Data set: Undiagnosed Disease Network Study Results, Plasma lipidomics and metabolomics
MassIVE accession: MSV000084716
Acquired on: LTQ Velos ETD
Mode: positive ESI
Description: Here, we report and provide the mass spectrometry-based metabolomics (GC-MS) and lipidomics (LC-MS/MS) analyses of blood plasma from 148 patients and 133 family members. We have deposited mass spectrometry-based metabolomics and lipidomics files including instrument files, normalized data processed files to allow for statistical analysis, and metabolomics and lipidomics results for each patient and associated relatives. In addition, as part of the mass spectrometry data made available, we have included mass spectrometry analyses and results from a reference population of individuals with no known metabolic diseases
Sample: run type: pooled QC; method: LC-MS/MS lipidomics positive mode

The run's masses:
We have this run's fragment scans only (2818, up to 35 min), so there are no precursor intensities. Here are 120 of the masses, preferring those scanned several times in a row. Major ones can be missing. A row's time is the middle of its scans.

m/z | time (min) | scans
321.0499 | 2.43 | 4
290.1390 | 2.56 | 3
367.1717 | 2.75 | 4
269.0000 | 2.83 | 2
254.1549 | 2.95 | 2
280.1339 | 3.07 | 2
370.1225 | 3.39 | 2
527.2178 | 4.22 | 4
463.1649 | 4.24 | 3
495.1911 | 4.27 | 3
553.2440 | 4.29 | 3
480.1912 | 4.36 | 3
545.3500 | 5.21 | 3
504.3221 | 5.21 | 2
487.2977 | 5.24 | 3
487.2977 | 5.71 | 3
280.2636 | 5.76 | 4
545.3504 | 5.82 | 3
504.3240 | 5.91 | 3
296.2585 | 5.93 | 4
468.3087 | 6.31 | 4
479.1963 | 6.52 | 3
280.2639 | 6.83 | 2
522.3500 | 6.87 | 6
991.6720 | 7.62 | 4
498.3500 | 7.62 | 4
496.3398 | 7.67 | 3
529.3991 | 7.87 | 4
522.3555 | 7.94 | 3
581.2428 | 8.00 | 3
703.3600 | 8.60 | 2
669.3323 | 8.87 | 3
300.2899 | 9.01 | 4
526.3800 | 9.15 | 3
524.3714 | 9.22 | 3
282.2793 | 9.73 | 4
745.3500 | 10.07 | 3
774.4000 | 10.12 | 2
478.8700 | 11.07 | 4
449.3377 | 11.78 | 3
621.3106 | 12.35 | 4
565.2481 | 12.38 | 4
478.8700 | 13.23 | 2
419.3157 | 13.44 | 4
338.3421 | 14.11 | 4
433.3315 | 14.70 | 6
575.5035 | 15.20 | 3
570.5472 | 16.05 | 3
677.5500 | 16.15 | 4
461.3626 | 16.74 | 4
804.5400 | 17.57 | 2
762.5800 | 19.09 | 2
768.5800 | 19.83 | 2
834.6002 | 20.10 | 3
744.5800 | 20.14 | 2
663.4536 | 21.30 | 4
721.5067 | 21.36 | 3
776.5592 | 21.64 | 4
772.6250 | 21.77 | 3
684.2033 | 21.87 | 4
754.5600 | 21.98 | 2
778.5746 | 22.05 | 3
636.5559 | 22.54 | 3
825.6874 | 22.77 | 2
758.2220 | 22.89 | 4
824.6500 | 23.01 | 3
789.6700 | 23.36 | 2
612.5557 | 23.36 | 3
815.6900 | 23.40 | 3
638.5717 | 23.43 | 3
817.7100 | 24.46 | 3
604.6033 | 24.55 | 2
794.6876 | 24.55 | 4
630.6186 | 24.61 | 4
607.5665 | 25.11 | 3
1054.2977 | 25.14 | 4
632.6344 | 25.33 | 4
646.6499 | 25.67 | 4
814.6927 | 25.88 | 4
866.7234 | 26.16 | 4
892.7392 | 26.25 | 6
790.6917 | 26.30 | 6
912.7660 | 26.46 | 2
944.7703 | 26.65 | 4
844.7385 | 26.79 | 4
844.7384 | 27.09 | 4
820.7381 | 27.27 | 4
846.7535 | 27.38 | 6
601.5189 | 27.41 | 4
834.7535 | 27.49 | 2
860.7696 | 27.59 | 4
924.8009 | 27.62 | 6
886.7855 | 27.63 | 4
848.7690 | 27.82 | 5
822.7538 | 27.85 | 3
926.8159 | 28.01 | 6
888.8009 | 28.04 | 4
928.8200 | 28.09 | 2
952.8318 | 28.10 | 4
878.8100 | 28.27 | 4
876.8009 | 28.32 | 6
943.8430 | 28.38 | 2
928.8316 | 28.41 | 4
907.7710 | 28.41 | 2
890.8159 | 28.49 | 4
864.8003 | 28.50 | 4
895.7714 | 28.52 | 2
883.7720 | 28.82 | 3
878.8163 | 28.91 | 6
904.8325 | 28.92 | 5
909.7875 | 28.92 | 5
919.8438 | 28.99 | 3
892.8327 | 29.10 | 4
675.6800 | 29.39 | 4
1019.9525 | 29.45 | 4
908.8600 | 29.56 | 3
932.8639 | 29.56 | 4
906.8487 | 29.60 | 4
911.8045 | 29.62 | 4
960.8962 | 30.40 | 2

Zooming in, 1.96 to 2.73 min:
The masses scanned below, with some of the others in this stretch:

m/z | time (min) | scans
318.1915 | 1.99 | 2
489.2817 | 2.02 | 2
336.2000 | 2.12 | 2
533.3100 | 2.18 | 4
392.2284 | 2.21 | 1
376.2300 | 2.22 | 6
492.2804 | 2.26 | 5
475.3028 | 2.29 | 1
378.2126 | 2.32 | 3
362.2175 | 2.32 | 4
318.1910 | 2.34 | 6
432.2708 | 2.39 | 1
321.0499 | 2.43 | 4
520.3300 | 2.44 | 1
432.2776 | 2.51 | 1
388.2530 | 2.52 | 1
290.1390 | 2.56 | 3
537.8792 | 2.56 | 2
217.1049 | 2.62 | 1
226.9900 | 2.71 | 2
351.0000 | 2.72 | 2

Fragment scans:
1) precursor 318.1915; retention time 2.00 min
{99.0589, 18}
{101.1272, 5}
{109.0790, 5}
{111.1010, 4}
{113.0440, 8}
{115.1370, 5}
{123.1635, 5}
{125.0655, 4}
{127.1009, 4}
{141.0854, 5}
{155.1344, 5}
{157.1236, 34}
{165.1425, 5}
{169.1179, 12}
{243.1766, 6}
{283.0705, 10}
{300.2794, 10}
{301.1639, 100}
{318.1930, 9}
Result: Tentative composition C15H28NO6+. This scan alone may not settle the call.

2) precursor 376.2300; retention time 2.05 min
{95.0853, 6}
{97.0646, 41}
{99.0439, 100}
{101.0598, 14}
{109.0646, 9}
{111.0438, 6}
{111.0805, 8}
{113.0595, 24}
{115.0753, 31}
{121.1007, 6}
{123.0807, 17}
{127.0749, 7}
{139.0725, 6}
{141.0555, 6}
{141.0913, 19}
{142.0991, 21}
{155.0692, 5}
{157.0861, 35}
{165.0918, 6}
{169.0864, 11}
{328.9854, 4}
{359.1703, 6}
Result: Small ions: 157.0861 C8H13O3+, 141.0913 C8H13O2+, 115.0753 C6H11O2+, 99.0439 C5H7O2+, 97.0646 C6H9O+. Candidate ion formulas, none certain: C16H35NNaO7+, score 0.77. The first would be C16H35NO7 as [M+Na]+. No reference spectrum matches.

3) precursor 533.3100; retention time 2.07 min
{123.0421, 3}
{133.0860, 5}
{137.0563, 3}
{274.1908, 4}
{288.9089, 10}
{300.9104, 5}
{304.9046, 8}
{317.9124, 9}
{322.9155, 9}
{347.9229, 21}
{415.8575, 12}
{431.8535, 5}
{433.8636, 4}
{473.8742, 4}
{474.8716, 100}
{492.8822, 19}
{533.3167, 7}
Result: Tentative composition C28H46NaO8+. This scan alone may not settle the call. Much of the strong signal is not assigned to this ion.

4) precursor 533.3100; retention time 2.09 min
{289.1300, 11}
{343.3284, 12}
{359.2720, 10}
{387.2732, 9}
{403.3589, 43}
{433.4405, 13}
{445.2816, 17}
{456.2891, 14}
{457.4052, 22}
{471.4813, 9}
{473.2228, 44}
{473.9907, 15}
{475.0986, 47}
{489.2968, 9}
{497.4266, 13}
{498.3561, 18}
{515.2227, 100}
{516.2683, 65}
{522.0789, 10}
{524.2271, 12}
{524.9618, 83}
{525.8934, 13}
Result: Tentative composition C28H46NaO8+. This scan alone may not settle the call. Much of the strong signal is not assigned to this ion.

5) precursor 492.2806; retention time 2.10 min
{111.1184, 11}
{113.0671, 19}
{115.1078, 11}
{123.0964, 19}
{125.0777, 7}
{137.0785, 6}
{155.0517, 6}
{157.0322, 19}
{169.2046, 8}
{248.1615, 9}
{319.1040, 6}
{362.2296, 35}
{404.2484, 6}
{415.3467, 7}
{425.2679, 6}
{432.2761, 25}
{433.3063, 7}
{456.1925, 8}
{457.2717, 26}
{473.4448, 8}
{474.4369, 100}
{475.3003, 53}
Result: The ion is C23H42NO10+. This scan alone may not settle the call.

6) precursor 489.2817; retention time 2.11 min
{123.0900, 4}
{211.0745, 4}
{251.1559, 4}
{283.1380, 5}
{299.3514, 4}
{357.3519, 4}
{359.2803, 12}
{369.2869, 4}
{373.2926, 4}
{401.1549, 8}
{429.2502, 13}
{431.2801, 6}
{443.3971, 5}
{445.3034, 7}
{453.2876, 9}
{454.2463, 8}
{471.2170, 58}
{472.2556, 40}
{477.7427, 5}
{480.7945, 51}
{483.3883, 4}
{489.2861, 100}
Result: Precursor loses NH3 to 472.2556, H2O + NH3 to 454.2463. No confident formula. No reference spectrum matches.

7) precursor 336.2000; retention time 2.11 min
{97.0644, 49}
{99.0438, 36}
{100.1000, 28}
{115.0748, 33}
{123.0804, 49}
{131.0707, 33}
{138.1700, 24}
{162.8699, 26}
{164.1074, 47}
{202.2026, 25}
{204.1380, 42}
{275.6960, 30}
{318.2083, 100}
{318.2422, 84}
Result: Small ions: 164.1074 C10H14NO+, 131.0707 C6H11O3+, 123.0804 C8H11O+, 99.0438 C5H7O2+. No confident formula. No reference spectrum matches.

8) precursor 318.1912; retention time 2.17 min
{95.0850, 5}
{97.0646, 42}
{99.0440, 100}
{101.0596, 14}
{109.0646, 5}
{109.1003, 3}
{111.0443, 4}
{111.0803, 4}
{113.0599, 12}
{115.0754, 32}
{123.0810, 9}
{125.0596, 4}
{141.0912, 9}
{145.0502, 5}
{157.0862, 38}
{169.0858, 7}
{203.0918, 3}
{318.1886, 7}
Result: Peaks explained: 157.0862 C8H13O3+, 99.0440 C5H7O2+, 97.0646 C6H9O+. C15H28NO6+; most likely C15H24O6 as [M+NH4]+. No structure assigned.
Possible structures for C15H24O6 [M+NH4]+ (probability):
  0.11 CC=COC1C(C2COC(C)(C)O2)OC2OC(C)(C)OC21
  0.89 other

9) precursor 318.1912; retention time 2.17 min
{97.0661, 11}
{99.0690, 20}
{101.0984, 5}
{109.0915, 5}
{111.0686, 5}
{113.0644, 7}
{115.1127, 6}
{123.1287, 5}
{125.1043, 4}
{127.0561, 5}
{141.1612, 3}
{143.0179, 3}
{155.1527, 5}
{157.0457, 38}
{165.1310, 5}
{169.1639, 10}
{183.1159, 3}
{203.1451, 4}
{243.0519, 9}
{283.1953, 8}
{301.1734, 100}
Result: The ion is C15H28NO6+. This scan alone may not settle the call. Much of the strong signal is not assigned to this ion.

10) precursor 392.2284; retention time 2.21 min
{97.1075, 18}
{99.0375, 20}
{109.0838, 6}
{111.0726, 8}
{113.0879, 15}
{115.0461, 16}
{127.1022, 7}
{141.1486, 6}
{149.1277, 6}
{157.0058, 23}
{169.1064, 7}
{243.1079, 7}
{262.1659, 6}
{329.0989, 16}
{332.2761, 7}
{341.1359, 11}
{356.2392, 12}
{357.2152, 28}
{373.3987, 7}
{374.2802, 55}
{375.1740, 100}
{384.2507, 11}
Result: Tentative composition C18H34NO8+. This scan alone may not settle the call. Much of the strong signal is not assigned to this ion.

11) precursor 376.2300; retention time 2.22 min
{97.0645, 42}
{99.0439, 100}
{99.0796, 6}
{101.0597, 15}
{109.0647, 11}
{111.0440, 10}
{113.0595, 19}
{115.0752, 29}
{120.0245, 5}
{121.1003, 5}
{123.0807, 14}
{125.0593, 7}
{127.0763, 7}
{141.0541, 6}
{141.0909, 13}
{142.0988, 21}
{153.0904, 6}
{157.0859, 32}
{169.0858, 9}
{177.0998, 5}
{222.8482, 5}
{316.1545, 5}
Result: Candidate ion formulas, none certain: C16H35NNaO7+, score 0.75. The first would be C16H35NO7 as [M+Na]+. Under C16H35NNaO7+: assigned product ions: 157.0859 C8H13O3+, 99.0439 C5H7O2+, 97.0645 C6H9O+. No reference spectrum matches.

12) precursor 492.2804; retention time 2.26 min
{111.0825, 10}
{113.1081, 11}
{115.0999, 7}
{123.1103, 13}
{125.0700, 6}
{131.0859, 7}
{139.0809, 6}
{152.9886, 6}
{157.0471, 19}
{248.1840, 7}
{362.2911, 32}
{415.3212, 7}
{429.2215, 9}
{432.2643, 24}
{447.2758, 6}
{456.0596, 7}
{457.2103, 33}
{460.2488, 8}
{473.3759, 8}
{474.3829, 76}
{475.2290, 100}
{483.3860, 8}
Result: The ion is C23H42NO10+. This scan alone may not settle the call.

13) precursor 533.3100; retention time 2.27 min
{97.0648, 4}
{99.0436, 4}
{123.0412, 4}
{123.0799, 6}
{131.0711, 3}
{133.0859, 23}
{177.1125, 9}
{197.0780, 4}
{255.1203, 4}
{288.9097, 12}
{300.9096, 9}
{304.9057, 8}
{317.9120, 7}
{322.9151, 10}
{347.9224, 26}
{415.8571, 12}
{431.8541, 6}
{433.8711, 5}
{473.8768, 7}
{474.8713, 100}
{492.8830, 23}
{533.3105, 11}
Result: Tentative composition C28H46NaO8+. This scan alone may not settle the call. Much of the strong signal is not assigned to this ion.

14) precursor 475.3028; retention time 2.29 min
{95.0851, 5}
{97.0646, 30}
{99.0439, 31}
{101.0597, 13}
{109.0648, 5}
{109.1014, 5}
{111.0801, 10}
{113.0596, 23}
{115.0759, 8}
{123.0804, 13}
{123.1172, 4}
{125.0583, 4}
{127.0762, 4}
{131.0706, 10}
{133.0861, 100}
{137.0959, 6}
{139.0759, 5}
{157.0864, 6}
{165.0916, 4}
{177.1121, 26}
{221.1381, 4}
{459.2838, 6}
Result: Small ions: 133.0861 C6H13O3+, 123.0804 C8H11O+, 113.0596 C6H9O2+, 99.0439 C5H7O2+, 97.0646 C6H9O+. Commonly read as 133.0861 (polyethylene glycol unit), though other structures fit. Candidate ion formulas, none certain: C26H44NaO6+, score 0.35. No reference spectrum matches.

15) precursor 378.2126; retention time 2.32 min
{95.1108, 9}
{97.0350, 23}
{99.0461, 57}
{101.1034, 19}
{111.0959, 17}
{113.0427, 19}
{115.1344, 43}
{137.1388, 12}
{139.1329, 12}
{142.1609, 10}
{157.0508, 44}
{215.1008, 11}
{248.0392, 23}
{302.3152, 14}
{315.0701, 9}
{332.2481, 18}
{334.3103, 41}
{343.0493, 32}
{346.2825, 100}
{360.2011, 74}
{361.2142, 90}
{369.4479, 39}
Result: Precursor loses H2O to 360.2011. Small ions: 157.0508 C8H5N4+. No confident formula. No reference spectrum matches.

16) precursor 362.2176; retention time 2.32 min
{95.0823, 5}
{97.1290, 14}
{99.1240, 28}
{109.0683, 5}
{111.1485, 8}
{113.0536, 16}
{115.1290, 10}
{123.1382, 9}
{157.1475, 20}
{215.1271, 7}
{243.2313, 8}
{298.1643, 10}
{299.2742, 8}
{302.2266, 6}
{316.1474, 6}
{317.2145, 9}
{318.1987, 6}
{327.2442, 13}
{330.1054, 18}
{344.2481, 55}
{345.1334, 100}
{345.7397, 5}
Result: The ion is C17H32NO7+. This scan alone may not settle the call.

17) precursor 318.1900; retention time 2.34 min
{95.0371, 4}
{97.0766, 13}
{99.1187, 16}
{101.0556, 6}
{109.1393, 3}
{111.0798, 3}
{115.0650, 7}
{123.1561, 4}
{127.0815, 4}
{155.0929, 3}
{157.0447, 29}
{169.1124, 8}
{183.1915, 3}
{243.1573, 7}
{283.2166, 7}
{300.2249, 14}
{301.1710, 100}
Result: The ion is C15H28NO6+. This scan alone may not settle the call. Much of the strong signal is not assigned to this ion.

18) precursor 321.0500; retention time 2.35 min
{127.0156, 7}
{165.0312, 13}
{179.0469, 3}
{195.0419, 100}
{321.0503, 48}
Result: Candidate ion formulas, none certain: C8H19O9P2+, score 0.77; C14H15ClNaO5+, score 0.13. The first would be C8H18O9P2 as [M+H]+. Under C8H19O9P2+: peaks explained: 195.0419 C6H12O5P+, 165.0312 C5H10O4P+. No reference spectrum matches.

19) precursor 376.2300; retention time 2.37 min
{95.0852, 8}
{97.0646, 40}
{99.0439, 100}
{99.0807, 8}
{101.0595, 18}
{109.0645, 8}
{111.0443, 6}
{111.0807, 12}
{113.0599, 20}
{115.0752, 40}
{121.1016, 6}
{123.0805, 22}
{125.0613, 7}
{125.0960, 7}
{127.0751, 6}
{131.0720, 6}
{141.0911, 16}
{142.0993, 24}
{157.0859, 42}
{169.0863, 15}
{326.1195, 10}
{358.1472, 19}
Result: Candidate ion formulas, none certain: C16H35NNaO7+, score 0.79. The first would be C16H35NO7 as [M+Na]+. Under C16H35NNaO7+: fragments: 157.0859 C8H13O3+, 99.0439 C5H7O2+. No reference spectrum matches.

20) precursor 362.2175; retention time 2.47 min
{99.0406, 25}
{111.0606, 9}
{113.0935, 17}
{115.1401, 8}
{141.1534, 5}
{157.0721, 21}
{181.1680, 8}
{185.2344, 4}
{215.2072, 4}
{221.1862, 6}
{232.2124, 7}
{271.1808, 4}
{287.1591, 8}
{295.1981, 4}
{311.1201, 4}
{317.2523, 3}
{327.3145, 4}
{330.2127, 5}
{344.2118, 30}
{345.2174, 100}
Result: The ion is C17H32NO7+. This scan alone may not settle the call.

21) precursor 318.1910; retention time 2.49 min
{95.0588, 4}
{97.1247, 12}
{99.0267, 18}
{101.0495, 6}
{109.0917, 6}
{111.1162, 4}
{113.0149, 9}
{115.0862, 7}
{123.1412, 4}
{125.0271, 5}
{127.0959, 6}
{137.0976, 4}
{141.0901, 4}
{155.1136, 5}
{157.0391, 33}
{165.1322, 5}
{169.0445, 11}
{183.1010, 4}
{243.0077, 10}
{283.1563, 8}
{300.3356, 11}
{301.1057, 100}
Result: The ion is C15H28NO6+. This scan alone may not settle the call. Much of the strong signal is not assigned to this ion.

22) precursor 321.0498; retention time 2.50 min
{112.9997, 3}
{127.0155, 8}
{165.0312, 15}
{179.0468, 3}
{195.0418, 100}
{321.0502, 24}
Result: Candidate ion formulas, none certain: C8H19O9P2+, score 0.88. The first would be C8H18O9P2 as [M+H]+. Under C8H19O9P2+: assigned product ions: 195.0418 C6H12O5P+, 165.0312 C5H10O4P+, 127.0155 C2H8O4P+. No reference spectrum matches.

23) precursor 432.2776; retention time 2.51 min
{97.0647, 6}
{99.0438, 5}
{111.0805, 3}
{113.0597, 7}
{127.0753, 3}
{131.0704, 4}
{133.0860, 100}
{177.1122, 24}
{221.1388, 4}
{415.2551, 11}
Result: Assigned product ions: 415.2551 C18H39O10+, 177.1122 C8H17O4+, 133.0860 C6H13O3+. The ion is C18H42NO10+. Likely class: Organooxygen compounds.

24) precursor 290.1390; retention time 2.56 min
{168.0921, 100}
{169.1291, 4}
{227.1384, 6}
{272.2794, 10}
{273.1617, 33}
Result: Tentative composition C16H20NO4+. This scan alone may not settle the call.

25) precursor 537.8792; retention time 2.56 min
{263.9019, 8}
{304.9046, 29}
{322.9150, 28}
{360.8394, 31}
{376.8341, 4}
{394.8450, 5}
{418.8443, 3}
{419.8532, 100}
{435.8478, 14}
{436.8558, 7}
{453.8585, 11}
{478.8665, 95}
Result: Reads as inorganic or metal-containing ion.

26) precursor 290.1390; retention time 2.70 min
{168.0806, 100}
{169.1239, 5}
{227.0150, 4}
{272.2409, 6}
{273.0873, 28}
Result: Candidate ion formulas, none certain: C16H20NO4+, score 0.51. The first would be C16H19NO4 as [M+H]+. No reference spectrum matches.

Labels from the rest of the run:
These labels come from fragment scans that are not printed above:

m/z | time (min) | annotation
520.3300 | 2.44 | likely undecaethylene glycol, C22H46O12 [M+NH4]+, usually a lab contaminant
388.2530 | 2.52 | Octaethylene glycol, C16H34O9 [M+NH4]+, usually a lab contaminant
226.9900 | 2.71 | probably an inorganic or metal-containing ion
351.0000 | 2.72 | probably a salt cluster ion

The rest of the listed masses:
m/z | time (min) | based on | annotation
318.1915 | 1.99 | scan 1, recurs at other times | tentatively C15H28NO6+ (perhaps background, or a peak's tail)
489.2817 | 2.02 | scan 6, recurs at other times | unknown (perhaps background, or a peak's tail)
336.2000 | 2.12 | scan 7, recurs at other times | unknown (perhaps background, or a peak's tail)
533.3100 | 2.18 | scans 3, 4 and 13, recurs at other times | tentatively C28H46NaO8+ (the spectrum may be mixed) (perhaps background, or a peak's tail)
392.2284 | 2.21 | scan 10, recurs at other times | tentatively C18H34NO8+ (the spectrum may be mixed) (perhaps background, or a peak's tail)
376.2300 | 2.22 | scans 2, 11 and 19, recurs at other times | unknown (perhaps background, or a peak's tail)
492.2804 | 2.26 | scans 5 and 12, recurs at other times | probably C23H42NO10+ (perhaps background, or a peak's tail)
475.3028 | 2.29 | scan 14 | unknown
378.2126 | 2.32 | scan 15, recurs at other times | unknown (perhaps background, or a peak's tail)
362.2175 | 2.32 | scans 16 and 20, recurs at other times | probably C17H32NO7+ (perhaps background, or a peak's tail)
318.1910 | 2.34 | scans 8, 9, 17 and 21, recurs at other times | probably C15H24O6 [M+NH4]+ (perhaps background, or a peak's tail)
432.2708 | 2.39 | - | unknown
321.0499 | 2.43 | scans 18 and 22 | unknown
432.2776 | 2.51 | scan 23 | C18H42NO10+
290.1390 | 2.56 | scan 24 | tentatively C16H20NO4+
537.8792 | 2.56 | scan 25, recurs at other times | probably an inorganic or metal-containing ion (perhaps background, or a peak's tail)
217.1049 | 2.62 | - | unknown